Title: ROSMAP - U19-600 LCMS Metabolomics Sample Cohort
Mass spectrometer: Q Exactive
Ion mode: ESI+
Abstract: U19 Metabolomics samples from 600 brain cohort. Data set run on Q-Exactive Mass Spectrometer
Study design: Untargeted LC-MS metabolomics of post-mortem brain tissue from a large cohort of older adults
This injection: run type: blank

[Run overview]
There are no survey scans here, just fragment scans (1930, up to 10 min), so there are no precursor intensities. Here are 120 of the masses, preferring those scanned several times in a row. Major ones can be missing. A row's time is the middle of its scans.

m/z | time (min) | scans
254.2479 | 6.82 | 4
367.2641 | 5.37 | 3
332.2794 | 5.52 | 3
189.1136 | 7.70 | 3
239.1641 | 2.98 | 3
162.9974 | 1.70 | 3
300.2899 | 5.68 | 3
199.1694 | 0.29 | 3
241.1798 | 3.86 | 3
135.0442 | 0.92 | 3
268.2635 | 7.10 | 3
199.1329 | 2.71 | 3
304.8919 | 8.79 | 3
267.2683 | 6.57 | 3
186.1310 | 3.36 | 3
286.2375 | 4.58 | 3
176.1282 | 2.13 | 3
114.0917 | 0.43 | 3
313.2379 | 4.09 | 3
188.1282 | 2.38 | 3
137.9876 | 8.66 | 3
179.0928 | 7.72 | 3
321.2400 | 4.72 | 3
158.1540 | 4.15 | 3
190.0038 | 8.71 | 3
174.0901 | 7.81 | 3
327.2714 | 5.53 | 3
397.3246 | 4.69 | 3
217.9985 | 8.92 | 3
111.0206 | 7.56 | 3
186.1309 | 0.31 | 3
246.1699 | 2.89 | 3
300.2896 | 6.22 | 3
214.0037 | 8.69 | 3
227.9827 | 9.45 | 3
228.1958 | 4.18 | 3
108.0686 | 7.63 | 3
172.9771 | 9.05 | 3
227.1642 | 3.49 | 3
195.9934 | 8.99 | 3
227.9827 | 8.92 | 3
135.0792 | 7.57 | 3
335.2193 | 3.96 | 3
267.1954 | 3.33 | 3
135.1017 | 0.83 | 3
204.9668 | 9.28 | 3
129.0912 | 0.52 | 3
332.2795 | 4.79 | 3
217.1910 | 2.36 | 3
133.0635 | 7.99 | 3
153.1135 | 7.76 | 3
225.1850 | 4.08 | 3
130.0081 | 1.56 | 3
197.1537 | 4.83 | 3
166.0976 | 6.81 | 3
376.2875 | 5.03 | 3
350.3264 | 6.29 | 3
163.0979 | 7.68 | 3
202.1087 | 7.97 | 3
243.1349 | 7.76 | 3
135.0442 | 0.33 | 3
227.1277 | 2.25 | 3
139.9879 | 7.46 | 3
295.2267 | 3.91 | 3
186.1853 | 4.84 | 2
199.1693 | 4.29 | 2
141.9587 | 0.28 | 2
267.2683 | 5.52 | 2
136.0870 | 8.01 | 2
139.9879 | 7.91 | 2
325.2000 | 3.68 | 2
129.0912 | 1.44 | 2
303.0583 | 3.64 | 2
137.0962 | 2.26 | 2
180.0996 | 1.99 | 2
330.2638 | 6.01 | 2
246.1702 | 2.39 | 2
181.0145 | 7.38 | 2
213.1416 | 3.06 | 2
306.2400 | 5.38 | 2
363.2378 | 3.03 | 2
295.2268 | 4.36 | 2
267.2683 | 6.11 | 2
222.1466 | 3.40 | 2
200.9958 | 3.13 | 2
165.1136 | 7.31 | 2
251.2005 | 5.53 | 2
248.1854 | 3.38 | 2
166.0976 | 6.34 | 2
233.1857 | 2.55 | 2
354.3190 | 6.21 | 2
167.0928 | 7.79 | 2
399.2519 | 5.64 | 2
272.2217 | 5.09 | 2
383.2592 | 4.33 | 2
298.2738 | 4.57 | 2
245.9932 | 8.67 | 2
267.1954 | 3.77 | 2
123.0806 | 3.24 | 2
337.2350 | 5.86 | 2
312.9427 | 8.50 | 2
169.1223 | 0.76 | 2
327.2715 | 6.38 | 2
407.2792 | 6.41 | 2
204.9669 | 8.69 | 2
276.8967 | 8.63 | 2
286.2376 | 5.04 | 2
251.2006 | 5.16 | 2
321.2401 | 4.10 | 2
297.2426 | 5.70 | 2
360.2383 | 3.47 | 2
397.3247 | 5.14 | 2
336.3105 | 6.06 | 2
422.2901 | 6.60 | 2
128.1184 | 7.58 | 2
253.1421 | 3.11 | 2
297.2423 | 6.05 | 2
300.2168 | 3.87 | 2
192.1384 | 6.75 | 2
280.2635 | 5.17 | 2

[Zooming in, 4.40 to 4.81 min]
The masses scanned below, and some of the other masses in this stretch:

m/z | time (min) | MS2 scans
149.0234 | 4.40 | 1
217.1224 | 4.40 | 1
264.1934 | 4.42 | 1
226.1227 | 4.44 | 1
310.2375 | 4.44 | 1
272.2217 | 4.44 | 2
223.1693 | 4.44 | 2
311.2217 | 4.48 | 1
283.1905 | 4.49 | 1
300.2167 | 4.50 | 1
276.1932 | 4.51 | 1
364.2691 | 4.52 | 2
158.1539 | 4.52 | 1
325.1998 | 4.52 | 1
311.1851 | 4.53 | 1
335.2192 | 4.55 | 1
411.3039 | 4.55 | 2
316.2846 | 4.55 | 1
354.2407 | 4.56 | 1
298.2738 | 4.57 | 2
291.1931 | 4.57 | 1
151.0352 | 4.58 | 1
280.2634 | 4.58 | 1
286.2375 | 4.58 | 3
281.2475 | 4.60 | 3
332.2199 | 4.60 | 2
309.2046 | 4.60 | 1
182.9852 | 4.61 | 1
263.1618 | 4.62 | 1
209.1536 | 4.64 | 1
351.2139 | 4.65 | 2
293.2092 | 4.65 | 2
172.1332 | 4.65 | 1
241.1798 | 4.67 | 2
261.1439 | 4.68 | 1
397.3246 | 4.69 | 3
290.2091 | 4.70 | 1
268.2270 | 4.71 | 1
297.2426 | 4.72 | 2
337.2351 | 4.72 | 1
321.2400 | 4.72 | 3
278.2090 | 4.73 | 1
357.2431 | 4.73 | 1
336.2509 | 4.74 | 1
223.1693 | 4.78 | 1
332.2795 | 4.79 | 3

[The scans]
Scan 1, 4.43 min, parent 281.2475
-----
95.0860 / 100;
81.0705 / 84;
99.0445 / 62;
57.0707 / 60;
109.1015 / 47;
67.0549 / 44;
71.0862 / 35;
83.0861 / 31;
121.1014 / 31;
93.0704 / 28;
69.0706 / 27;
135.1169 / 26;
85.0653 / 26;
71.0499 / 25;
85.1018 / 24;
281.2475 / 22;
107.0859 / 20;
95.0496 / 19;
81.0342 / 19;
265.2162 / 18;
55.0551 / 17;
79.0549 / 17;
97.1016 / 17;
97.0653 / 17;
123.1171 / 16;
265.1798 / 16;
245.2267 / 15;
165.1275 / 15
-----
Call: Composition C18H33O2+; not identified further. Estimated probability 1.00.
Fragment ions:
55.0551: C4H7+
57.0707: C4H9+
67.0549: C5H7+
69.0706: C5H9+
71.0499: C4H7O+
71.0862: C5H11+
79.0549: C6H7+
81.0342: C5H5O+
81.0705: C6H9+
83.0861: C6H11+
85.0653: C5H9O+
85.1018: C6H13+
93.0704: C7H9+
95.0496: C6H7O+
95.0860: C7H11+
97.0653: C6H9O+
97.1016: C7H13+
99.0445: C5H7O2+
107.0859: C8H11+
109.1015: C8H13+
121.1014: C9H13+
123.1171: C9H15+
135.1169: C10H15+
165.1275: C11H17O+
245.2267: C18H29+ loss of 2 H2O
265.2162: C17H29O2+ loss of CH4
281.2475: C18H33O2+ (precursor)

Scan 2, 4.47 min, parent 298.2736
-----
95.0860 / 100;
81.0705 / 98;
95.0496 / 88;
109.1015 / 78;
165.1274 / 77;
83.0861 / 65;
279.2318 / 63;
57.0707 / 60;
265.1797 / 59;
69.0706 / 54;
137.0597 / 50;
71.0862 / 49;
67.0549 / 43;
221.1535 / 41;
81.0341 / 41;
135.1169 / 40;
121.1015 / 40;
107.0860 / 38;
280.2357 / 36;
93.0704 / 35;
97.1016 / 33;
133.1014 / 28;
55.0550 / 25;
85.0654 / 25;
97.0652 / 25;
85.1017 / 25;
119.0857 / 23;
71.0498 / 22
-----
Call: Composition C18H36NO2+; not identified further. Estimated probability 1.00.
Fragment ions:
55.0550: C4H7+
57.0707: C4H9+
67.0549: C5H7+
69.0706: C5H9+
71.0498: C4H7O+
71.0862: C5H11+
81.0341: C5H5O+
81.0705: C6H9+
83.0861: C6H11+
85.0654: C5H9O+
85.1017: C6H13+
93.0704: C7H9+
95.0496: C6H7O+
95.0860: C7H11+
97.0652: C6H9O+
97.1016: C7H13+
107.0860: C8H11+
109.1015: C8H13+
119.0857: C9H11+
121.1015: C9H13+
133.1014: C10H13+
135.1169: C10H15+

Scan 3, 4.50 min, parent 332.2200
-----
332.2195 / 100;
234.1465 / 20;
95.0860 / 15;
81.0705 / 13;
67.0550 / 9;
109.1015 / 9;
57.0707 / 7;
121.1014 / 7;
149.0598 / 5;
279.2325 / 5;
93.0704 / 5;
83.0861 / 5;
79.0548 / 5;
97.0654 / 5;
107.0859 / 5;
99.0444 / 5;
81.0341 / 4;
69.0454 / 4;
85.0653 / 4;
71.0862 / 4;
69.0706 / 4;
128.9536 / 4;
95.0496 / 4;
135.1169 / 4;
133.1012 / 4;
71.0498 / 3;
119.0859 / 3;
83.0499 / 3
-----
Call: Tentative composition C18H31NNaO3+. This scan alone may not settle the call. Estimated probability 0.76.
Fragment ions:
57.0707: C4H9+
67.0550: C5H7+
69.0706: C5H9+
71.0498: C4H7O+
71.0862: C5H11+
79.0548: C6H7+
81.0341: C5H5O+
81.0705: C6H9+
83.0499: C5H7O+
83.0861: C6H11+
85.0653: C5H9O+
93.0704: C7H9+
95.0496: C6H7O+
95.0860: C7H11+
97.0654: C6H9O+
99.0444: C5H7O2+
107.0859: C8H11+
109.1015: C8H13+
119.0859: C9H11+
121.1014: C9H13+
133.1012: C10H13+
135.1169: C10H15+
149.0598: C9H9O2+
234.1465: C12H21NNaO2+ loss of C6H10O
279.2325: C18H31O2+ loss of NNaO
332.2195: C18H31NNaO3+ (precursor)

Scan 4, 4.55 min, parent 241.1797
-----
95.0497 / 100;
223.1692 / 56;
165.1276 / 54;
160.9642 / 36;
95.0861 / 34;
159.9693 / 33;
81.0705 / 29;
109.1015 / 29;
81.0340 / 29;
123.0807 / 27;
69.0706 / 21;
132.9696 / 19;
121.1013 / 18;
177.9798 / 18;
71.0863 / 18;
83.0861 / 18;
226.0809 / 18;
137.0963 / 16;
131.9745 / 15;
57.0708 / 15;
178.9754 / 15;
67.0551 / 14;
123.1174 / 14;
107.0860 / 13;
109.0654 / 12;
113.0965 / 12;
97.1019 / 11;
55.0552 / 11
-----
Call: Likely formula C14H24O3 ([M+H]+, ion C14H25O3+). Estimated probability 0.87.
Fragment ions:
55.0552: C4H7+
57.0708: C4H9+
67.0551: C5H7+
69.0706: C5H9+
71.0863: C5H11+
81.0340: C5H5O+
81.0705: C6H9+
83.0861: C6H11+
95.0497: C6H7O+
95.0861: C7H11+
97.1019: C7H13+
107.0860: C8H11+
109.0654: C7H9O+
109.1015: C8H13+
113.0965: C7H13O+
121.1013: C9H13+
123.0807: C8H11O+
123.1174: C9H15+
137.0963: C9H13O+
165.1276: C11H17O+ loss of C3H8O2
223.1692: C14H23O2+ loss of H2O
Structure candidates for C14H24O3 [M+H]+, most likely first:
tetradecane-2,5,8-trione, CCCCCCC(=O)CCC(=O)CCC(C)=O: 0.26
other: 0.74

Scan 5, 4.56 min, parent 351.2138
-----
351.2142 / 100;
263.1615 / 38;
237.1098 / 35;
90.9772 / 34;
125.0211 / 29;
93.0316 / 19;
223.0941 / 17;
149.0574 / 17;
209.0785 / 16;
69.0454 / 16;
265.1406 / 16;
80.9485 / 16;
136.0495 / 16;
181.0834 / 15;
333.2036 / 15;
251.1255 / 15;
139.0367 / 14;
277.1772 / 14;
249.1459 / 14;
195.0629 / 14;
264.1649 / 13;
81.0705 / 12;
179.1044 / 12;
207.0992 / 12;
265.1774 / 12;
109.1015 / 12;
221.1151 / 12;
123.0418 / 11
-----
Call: Likely formula C18H32O5 ([M+Na]+, ion C18H32NaO5+). Another ion of the same compound would help confirm this. Estimated probability 0.73.
Fragment ions:
81.0705: C6H9+
93.0316: C4H6NaO+
109.1015: C8H13+
123.0418: C5H8NaO2+
125.0211: C4H6NaO3+
139.0367: C5H8NaO3+
149.0574: C7H10NaO2+
179.1044: C9H16NaO2+
181.0834: C8H14NaO3+
195.0629: C8H12NaO4+
207.0992: C10H16NaO3+
209.0785: C9H14NaO4+
221.1151: C11H18NaO3+
223.0941: C10H16NaO4+
237.1098: C11H18NaO4+
251.1255: C12H20NaO4+
265.1774: C14H26NaO3+ loss of C4H6O2
351.2142: C18H32NaO5+ (precursor)

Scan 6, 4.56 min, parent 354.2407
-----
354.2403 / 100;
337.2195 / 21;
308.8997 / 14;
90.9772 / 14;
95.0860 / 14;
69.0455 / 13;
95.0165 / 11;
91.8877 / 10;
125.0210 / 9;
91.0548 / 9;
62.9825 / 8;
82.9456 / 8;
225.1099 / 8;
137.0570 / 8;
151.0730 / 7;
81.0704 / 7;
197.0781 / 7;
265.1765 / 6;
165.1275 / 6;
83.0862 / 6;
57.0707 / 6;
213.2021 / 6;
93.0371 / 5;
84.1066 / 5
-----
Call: Tentative composition C18H37KNO3+. Another ion of the same compound would help confirm this.

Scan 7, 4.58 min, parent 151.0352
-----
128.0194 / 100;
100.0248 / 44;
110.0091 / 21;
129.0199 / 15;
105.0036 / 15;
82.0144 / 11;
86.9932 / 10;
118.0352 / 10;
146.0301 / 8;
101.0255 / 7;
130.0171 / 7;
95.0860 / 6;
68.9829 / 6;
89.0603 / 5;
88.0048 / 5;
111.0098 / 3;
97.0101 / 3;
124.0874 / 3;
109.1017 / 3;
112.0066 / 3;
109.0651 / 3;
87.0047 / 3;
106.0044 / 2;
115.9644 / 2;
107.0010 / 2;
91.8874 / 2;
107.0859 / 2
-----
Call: Probably not a sample metabolite as such: magnesium adduct ion, MgC5H7N2O2+. Estimated probability 0.79.

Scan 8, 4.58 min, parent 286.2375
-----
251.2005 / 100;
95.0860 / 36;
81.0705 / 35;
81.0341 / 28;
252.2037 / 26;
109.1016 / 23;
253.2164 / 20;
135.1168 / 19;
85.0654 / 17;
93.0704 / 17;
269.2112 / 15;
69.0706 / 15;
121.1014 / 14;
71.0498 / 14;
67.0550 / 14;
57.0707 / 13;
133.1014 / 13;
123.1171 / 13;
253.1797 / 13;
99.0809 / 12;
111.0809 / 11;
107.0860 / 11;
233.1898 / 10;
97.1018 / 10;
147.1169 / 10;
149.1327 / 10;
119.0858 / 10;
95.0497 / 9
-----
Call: Composition C16H32NO3+; not identified further. Estimated probability 0.99.
Fragment ions:
57.0707: C4H9+
67.0550: C5H7+
69.0706: C5H9+
71.0498: C4H7O+
81.0341: C5H5O+
81.0705: C6H9+
85.0654: C5H9O+
93.0704: C7H9+
95.0497: C6H7O+
95.0860: C7H11+
97.1018: C7H13+
99.0809: C6H11O+
107.0860: C8H11+
109.1016: C8H13+
111.0809: C7H11O+
119.0858: C9H11+
121.1014: C9H13+
123.1171: C9H15+
133.1014: C10H13+
135.1168: C10H15+
147.1169: C11H15+
149.1327: C11H17+
233.1898: C16H25O+ loss of 2 H2O + NH3
251.2005: C16H27O2+ loss of H2O + NH3
269.2112: C16H29O3+ loss of NH3

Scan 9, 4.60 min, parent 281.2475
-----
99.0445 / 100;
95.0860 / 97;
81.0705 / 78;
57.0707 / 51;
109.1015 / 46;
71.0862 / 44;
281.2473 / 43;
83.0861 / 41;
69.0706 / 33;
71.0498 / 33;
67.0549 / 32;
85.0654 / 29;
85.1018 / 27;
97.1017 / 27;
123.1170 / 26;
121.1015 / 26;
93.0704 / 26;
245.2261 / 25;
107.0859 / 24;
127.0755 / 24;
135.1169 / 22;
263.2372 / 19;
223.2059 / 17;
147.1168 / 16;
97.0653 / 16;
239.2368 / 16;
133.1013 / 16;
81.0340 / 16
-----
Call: Composition C18H33O2+; not identified further. Estimated probability 1.00.
Fragment ions:
57.0707: C4H9+
67.0549: C5H7+
69.0706: C5H9+
71.0498: C4H7O+
71.0862: C5H11+
81.0340: C5H5O+
81.0705: C6H9+
83.0861: C6H11+
85.0654: C5H9O+
85.1018: C6H13+
93.0704: C7H9+
95.0860: C7H11+
97.0653: C6H9O+
97.1017: C7H13+
99.0445: C5H7O2+
107.0859: C8H11+
109.1015: C8H13+
121.1015: C9H13+
123.1170: C9H15+
127.0755: C7H11O2+
133.1013: C10H13+
135.1169: C10H15+
147.1168: C11H15+
223.2059: C15H27O+ loss of C3H6O
239.2368: C16H31O+ loss of C2H2O
263.2372: C18H31O+ loss of H2O
281.2473: C18H33O2+ (precursor)

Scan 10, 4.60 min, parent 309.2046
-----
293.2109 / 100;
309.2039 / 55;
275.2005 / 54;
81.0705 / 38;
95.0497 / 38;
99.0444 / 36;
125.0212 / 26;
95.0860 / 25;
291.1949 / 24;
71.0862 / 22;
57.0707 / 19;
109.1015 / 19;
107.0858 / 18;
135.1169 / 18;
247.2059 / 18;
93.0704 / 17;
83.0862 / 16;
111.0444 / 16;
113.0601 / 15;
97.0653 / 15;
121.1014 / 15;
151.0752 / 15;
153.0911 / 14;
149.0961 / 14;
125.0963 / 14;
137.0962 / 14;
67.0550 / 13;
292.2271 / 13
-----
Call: Losses from the precursor: H2O to 291.1949. Low-mass fragments fit 149.0961 C10H13O+, 137.0962 C9H13O+, 135.1169 C10H15+, 125.0963 C8H13O+, 121.1014 C9H13+, 113.0601 C6H9O2+, 111.0444 C6H7O2+, 109.1015 C8H13+, 107.0858 C8H11+, 99.0444 C5H7O2+, 97.0653 C6H9O+, 95.0860 C7H11+, 95.0497 C6H7O+, 93.0704 C7H9+, 83.0862 C6H11+, 81.0705 C6H9+, 71.0862 C5H11+.

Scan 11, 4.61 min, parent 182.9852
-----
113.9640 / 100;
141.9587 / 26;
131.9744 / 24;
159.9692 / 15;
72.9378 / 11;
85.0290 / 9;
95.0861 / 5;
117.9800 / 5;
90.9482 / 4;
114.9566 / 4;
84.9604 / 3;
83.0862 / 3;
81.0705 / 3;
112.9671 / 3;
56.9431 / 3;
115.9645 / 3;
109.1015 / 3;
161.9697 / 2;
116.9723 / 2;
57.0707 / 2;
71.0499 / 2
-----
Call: Reads as inorganic or metal-containing ion. Estimated probability 0.80.

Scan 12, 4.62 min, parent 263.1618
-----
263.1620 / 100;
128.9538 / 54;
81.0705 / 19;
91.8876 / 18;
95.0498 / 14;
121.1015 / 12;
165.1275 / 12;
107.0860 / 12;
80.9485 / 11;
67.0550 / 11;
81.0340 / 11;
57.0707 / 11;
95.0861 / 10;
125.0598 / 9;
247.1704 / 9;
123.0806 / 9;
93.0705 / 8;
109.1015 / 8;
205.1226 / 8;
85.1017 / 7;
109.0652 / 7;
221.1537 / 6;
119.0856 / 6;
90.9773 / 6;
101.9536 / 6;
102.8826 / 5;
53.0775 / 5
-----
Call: Comes out with scan 4, and together they fit one molecule, C14H24O3, as [M+H]+ there and [M+Na]+ here. That would make the ion C14H24NaO3+.
Fragment ions:
57.0707: C4H9+
67.0550: C5H7+
81.0340: C5H5O+
81.0705: C6H9+
85.1017: C6H13+
93.0705: C7H9+
95.0498: C6H7O+
95.0861: C7H11+
107.0860: C8H11+
109.0652: C7H9O+
109.1015: C8H13+
119.0856: C9H11+
121.1015: C9H13+
123.0806: C8H11O+
125.0598: C7H9O2+
165.1275: C11H17O+ loss of C3H7NaO2
221.1537: C14H21O2+
263.1620: C14H24NaO3+ (precursor)

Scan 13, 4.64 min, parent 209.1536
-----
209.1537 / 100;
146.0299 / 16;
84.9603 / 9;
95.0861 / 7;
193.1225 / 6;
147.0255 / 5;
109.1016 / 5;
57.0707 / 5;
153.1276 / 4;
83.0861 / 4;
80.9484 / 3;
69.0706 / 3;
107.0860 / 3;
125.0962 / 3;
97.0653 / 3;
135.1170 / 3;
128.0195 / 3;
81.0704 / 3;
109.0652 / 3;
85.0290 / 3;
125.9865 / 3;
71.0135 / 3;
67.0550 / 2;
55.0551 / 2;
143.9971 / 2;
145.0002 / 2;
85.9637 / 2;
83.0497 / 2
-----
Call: Composition C13H21O2+; not identified further. Estimated probability 0.99.
Fragment ions:
55.0551: C4H7+
57.0707: C4H9+
67.0550: C5H7+
69.0706: C5H9+
71.0135: C3H3O2+
81.0704: C6H9+
83.0497: C5H7O+
83.0861: C6H11+
85.0290: C4H5O2+
95.0861: C7H11+
97.0653: C6H9O+
107.0860: C8H11+
109.0652: C7H9O+
109.1016: C8H13+
125.0962: C8H13O+ loss of C5H8O
135.1170: C10H15+ loss of C3H6O2
153.1276: C10H17O+ loss of C3H4O
193.1225: C12H17O2+ loss of CH4
209.1537: C13H21O2+ (precursor)
Structure candidates for C13H20O2 [M+H]+, most likely first:
CC(=O)C=CC12OC1(C)CCCC2(C)C: 0.24
(5alpha,8beta,9beta)-5,9-Epoxy-3,6-megastigmadien-8-ol, CC1OC2(C)C=CCC(C)(C)C2=CC1O: 0.09
CC(=O)C=CC12OC(CC1C)CC2(C)C: 0.04
other: 0.63

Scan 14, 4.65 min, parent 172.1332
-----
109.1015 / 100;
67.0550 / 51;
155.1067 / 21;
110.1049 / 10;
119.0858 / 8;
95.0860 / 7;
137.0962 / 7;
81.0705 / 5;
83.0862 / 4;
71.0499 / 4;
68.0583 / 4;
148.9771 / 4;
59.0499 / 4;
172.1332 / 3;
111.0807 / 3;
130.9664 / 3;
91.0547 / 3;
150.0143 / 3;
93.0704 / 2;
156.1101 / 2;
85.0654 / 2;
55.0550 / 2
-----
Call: Likely formula C9H14O2 ([M+NH4]+, ion C9H18NO2+). Estimated probability 0.95.
Fragment ions:
67.0550: C5H7+
81.0705: C6H9+ loss of C3H9NO2
83.0862: C6H11+ loss of C3H7NO2
95.0860: C7H11+ loss of C2H7NO2
109.1015: C8H13+ loss of CH5NO2
119.0858: C9H11+ loss of 2 H2O + NH3
137.0962: C9H13O+ loss of H2O + NH3
155.1067: C9H15O2+ loss of NH3
172.1332: C9H18NO2+ (precursor)

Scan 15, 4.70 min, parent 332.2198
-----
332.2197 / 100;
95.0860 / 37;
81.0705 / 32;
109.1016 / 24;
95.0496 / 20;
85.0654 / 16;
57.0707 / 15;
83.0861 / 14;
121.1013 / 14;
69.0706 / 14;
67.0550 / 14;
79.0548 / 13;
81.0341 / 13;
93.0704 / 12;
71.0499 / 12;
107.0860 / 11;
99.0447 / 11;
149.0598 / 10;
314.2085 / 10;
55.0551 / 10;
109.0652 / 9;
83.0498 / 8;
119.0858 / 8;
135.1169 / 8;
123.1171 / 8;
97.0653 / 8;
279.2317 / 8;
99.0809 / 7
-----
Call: Tentative composition C18H31NNaO3+. This scan alone may not settle the call. Estimated probability 0.81.
Fragment ions:
55.0551: C4H7+
57.0707: C4H9+
67.0550: C5H7+
69.0706: C5H9+
71.0499: C4H7O+
79.0548: C6H7+
81.0341: C5H5O+
81.0705: C6H9+
83.0498: C5H7O+
83.0861: C6H11+
85.0654: C5H9O+
93.0704: C7H9+
95.0496: C6H7O+
95.0860: C7H11+
97.0653: C6H9O+
99.0447: C5H7O2+
99.0809: C6H11O+
107.0860: C8H11+
109.0652: C7H9O+
109.1016: C8H13+
119.0858: C9H11+
121.1013: C9H13+
123.1171: C9H15+
135.1169: C10H15+
149.0598: C9H9O2+
332.2197: C18H31NNaO3+ (precursor)

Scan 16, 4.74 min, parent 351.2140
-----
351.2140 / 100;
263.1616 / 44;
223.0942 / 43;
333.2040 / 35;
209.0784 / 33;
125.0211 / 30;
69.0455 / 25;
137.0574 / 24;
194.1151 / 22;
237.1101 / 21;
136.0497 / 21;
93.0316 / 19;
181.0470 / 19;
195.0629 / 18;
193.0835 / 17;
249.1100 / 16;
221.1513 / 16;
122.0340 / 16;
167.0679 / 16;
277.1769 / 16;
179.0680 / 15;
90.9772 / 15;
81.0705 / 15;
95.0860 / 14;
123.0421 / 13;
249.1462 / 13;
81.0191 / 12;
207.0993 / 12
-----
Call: Likely formula C18H32O5 ([M+Na]+, ion C18H32NaO5+). Another ion of the same compound would help confirm this. Estimated probability 0.74.
Fragment ions:
81.0705: C6H9+
93.0316: C4H6NaO+
95.0860: C7H11+
123.0421: C5H8NaO2+
125.0211: C4H6NaO3+
137.0574: C6H10NaO2+
167.0679: C7H12NaO3+
179.0680: C8H12NaO3+
181.0470: C7H10NaO4+
193.0835: C9H14NaO3+
195.0629: C8H12NaO4+
207.0993: C10H16NaO3+
209.0784: C9H14NaO4+
221.1513: C12H22NaO2+
223.0942: C10H16NaO4+
237.1101: C11H18NaO4+
249.1100: C12H18NaO4+
249.1462: C13H22NaO3+
333.2040: C18H30NaO4+ loss of H2O
351.2140: C18H32NaO5+ (precursor)

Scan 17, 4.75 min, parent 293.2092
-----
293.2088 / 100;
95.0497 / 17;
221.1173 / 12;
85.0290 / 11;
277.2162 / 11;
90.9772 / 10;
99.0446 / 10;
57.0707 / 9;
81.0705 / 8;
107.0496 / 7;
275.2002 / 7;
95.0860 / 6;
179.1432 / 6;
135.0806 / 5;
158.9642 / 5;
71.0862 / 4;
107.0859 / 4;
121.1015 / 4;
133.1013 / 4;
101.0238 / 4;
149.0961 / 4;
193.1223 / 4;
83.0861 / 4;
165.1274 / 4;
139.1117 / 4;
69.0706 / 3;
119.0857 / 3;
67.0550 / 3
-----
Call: Losses from the precursor: H2O to 275.2002. Low-mass fragments fit 101.0238 C4H5O3+, 99.0446 C5H7O2+, 95.0860 C7H11+, 85.0290 C4H5O2+, 83.0861 C6H11+, 81.0705 C6H9+, 71.0862 C5H11+.

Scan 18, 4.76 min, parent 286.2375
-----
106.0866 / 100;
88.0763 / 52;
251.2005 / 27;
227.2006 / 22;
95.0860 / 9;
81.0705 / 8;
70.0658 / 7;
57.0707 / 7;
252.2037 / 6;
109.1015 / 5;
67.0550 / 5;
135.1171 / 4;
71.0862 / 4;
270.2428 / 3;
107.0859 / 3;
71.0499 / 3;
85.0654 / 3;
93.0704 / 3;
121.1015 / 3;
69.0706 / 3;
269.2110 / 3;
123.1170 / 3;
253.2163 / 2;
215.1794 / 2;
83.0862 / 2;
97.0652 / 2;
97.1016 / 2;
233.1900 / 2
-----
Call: Composition C16H32NO3+; not identified further. Estimated probability 1.00.
Fragment ions:
57.0707: C4H9+
67.0550: C5H7+
81.0705: C6H9+
95.0860: C7H11+
109.1015: C8H13+
227.2006: C14H27O2+ loss of C2H5NO
251.2005: C16H27O2+ loss of H2O + NH3

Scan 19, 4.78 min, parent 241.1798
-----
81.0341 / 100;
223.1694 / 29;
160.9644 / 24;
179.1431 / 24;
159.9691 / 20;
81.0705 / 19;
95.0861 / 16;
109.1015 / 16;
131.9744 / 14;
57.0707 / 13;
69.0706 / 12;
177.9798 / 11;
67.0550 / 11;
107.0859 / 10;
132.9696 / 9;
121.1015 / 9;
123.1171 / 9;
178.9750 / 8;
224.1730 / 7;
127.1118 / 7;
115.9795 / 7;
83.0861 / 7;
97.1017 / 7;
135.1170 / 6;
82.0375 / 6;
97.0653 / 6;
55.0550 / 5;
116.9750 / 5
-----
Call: Composition C14H25O3+; not identified further. Estimated probability 0.97.
Fragment ions:
55.0550: C4H7+
57.0707: C4H9+
67.0550: C5H7+
69.0706: C5H9+
81.0341: C5H5O+
81.0705: C6H9+
83.0861: C6H11+
95.0861: C7H11+
97.0653: C6H9O+
97.1017: C7H13+
107.0859: C8H11+
109.1015: C8H13+
121.1015: C9H13+
123.1171: C9H15+
127.1118: C8H15O+
135.1170: C10H15+
179.1431: C12H19O+ loss of C2H6O2
223.1694: C14H23O2+ loss of H2O
Structure candidates for C14H24O3 [M+H]+, most likely first:
3-decyloxolane-2,5-dione, CCCCCCCCCCC1CC(=O)OC1=O: 0.07
CCC1(CC)OC(=O)C2CCC1(C)OC2(C)C: 0.04
other: 0.89

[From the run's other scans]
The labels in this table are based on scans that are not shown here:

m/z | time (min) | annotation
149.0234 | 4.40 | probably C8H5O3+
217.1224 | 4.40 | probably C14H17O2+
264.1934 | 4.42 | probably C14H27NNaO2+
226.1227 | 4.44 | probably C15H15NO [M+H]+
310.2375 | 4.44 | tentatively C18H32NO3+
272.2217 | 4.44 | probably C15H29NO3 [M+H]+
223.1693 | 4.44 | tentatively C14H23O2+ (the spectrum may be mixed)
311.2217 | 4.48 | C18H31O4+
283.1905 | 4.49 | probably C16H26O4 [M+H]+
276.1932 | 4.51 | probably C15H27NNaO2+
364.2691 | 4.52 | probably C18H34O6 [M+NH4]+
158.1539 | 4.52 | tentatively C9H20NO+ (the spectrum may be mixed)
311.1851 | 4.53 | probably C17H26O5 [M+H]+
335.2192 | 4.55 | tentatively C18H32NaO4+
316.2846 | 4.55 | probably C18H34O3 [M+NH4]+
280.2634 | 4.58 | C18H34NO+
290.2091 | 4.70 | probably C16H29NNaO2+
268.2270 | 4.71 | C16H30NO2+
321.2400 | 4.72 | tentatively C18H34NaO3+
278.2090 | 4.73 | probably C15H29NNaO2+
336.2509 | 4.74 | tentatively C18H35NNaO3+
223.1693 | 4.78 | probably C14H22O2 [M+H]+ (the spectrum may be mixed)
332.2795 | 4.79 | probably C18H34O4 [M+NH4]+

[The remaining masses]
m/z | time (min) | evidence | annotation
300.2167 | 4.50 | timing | probably [M+NH4]+ of the molecule that gives 283.1905 (C16H26O4)
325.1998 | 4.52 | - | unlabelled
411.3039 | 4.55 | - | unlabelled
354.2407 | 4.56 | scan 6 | tentatively C18H37KNO3+
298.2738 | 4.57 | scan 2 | C18H36NO2+
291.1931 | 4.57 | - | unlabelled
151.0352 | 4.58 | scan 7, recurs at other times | probably a magnesium adduct ion (perhaps background, or a peak's tail)
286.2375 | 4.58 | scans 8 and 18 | C16H32NO3+
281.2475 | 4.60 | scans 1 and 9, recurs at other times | C18H33O2+ (perhaps background, or a peak's tail)
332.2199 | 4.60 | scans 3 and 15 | tentatively C18H31NNaO3+
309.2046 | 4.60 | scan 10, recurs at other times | unlabelled (perhaps background, or a peak's tail)
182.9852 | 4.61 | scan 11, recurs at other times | probably an inorganic or metal-containing ion (perhaps background, or a peak's tail)
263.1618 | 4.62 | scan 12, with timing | probably [M+Na]+ of the molecule that gives 241.1798 (C14H24O3)
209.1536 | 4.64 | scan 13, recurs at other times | C13H21O2+ (perhaps background, or a peak's tail)
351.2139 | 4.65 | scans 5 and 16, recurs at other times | probably C18H32O5 [M+Na]+ (perhaps background, or a peak's tail)
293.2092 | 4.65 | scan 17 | unlabelled
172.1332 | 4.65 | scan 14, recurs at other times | probably C9H14O2 [M+NH4]+ (perhaps background, or a peak's tail)
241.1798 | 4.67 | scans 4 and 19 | probably C14H24O3 [M+H]+
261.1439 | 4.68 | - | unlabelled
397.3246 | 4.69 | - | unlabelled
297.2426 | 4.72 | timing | probably [M+H-H2O]+ of the molecule that gives 332.2795 (C18H34O4)
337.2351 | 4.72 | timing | probably [M+Na]+ of the molecule that gives 332.2795 (C18H34O4)
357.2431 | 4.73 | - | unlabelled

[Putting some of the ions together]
- At 4.49 min, 2 masses probably come from one molecule, C16H26O4: 283.1905 [M+H]+ and 300.2167 [M+NH4]+.
- At 4.67 min, 2 masses probably come from one molecule, C14H24O3: 241.1798 [M+H]+ and 263.1618 [M+Na]+.
- At 4.79 min, 3 masses probably come from one molecule, C18H34O4: 332.2795 [M+NH4]+, 337.2351 [M+Na]+ and 297.2426 [M+H-H2O]+.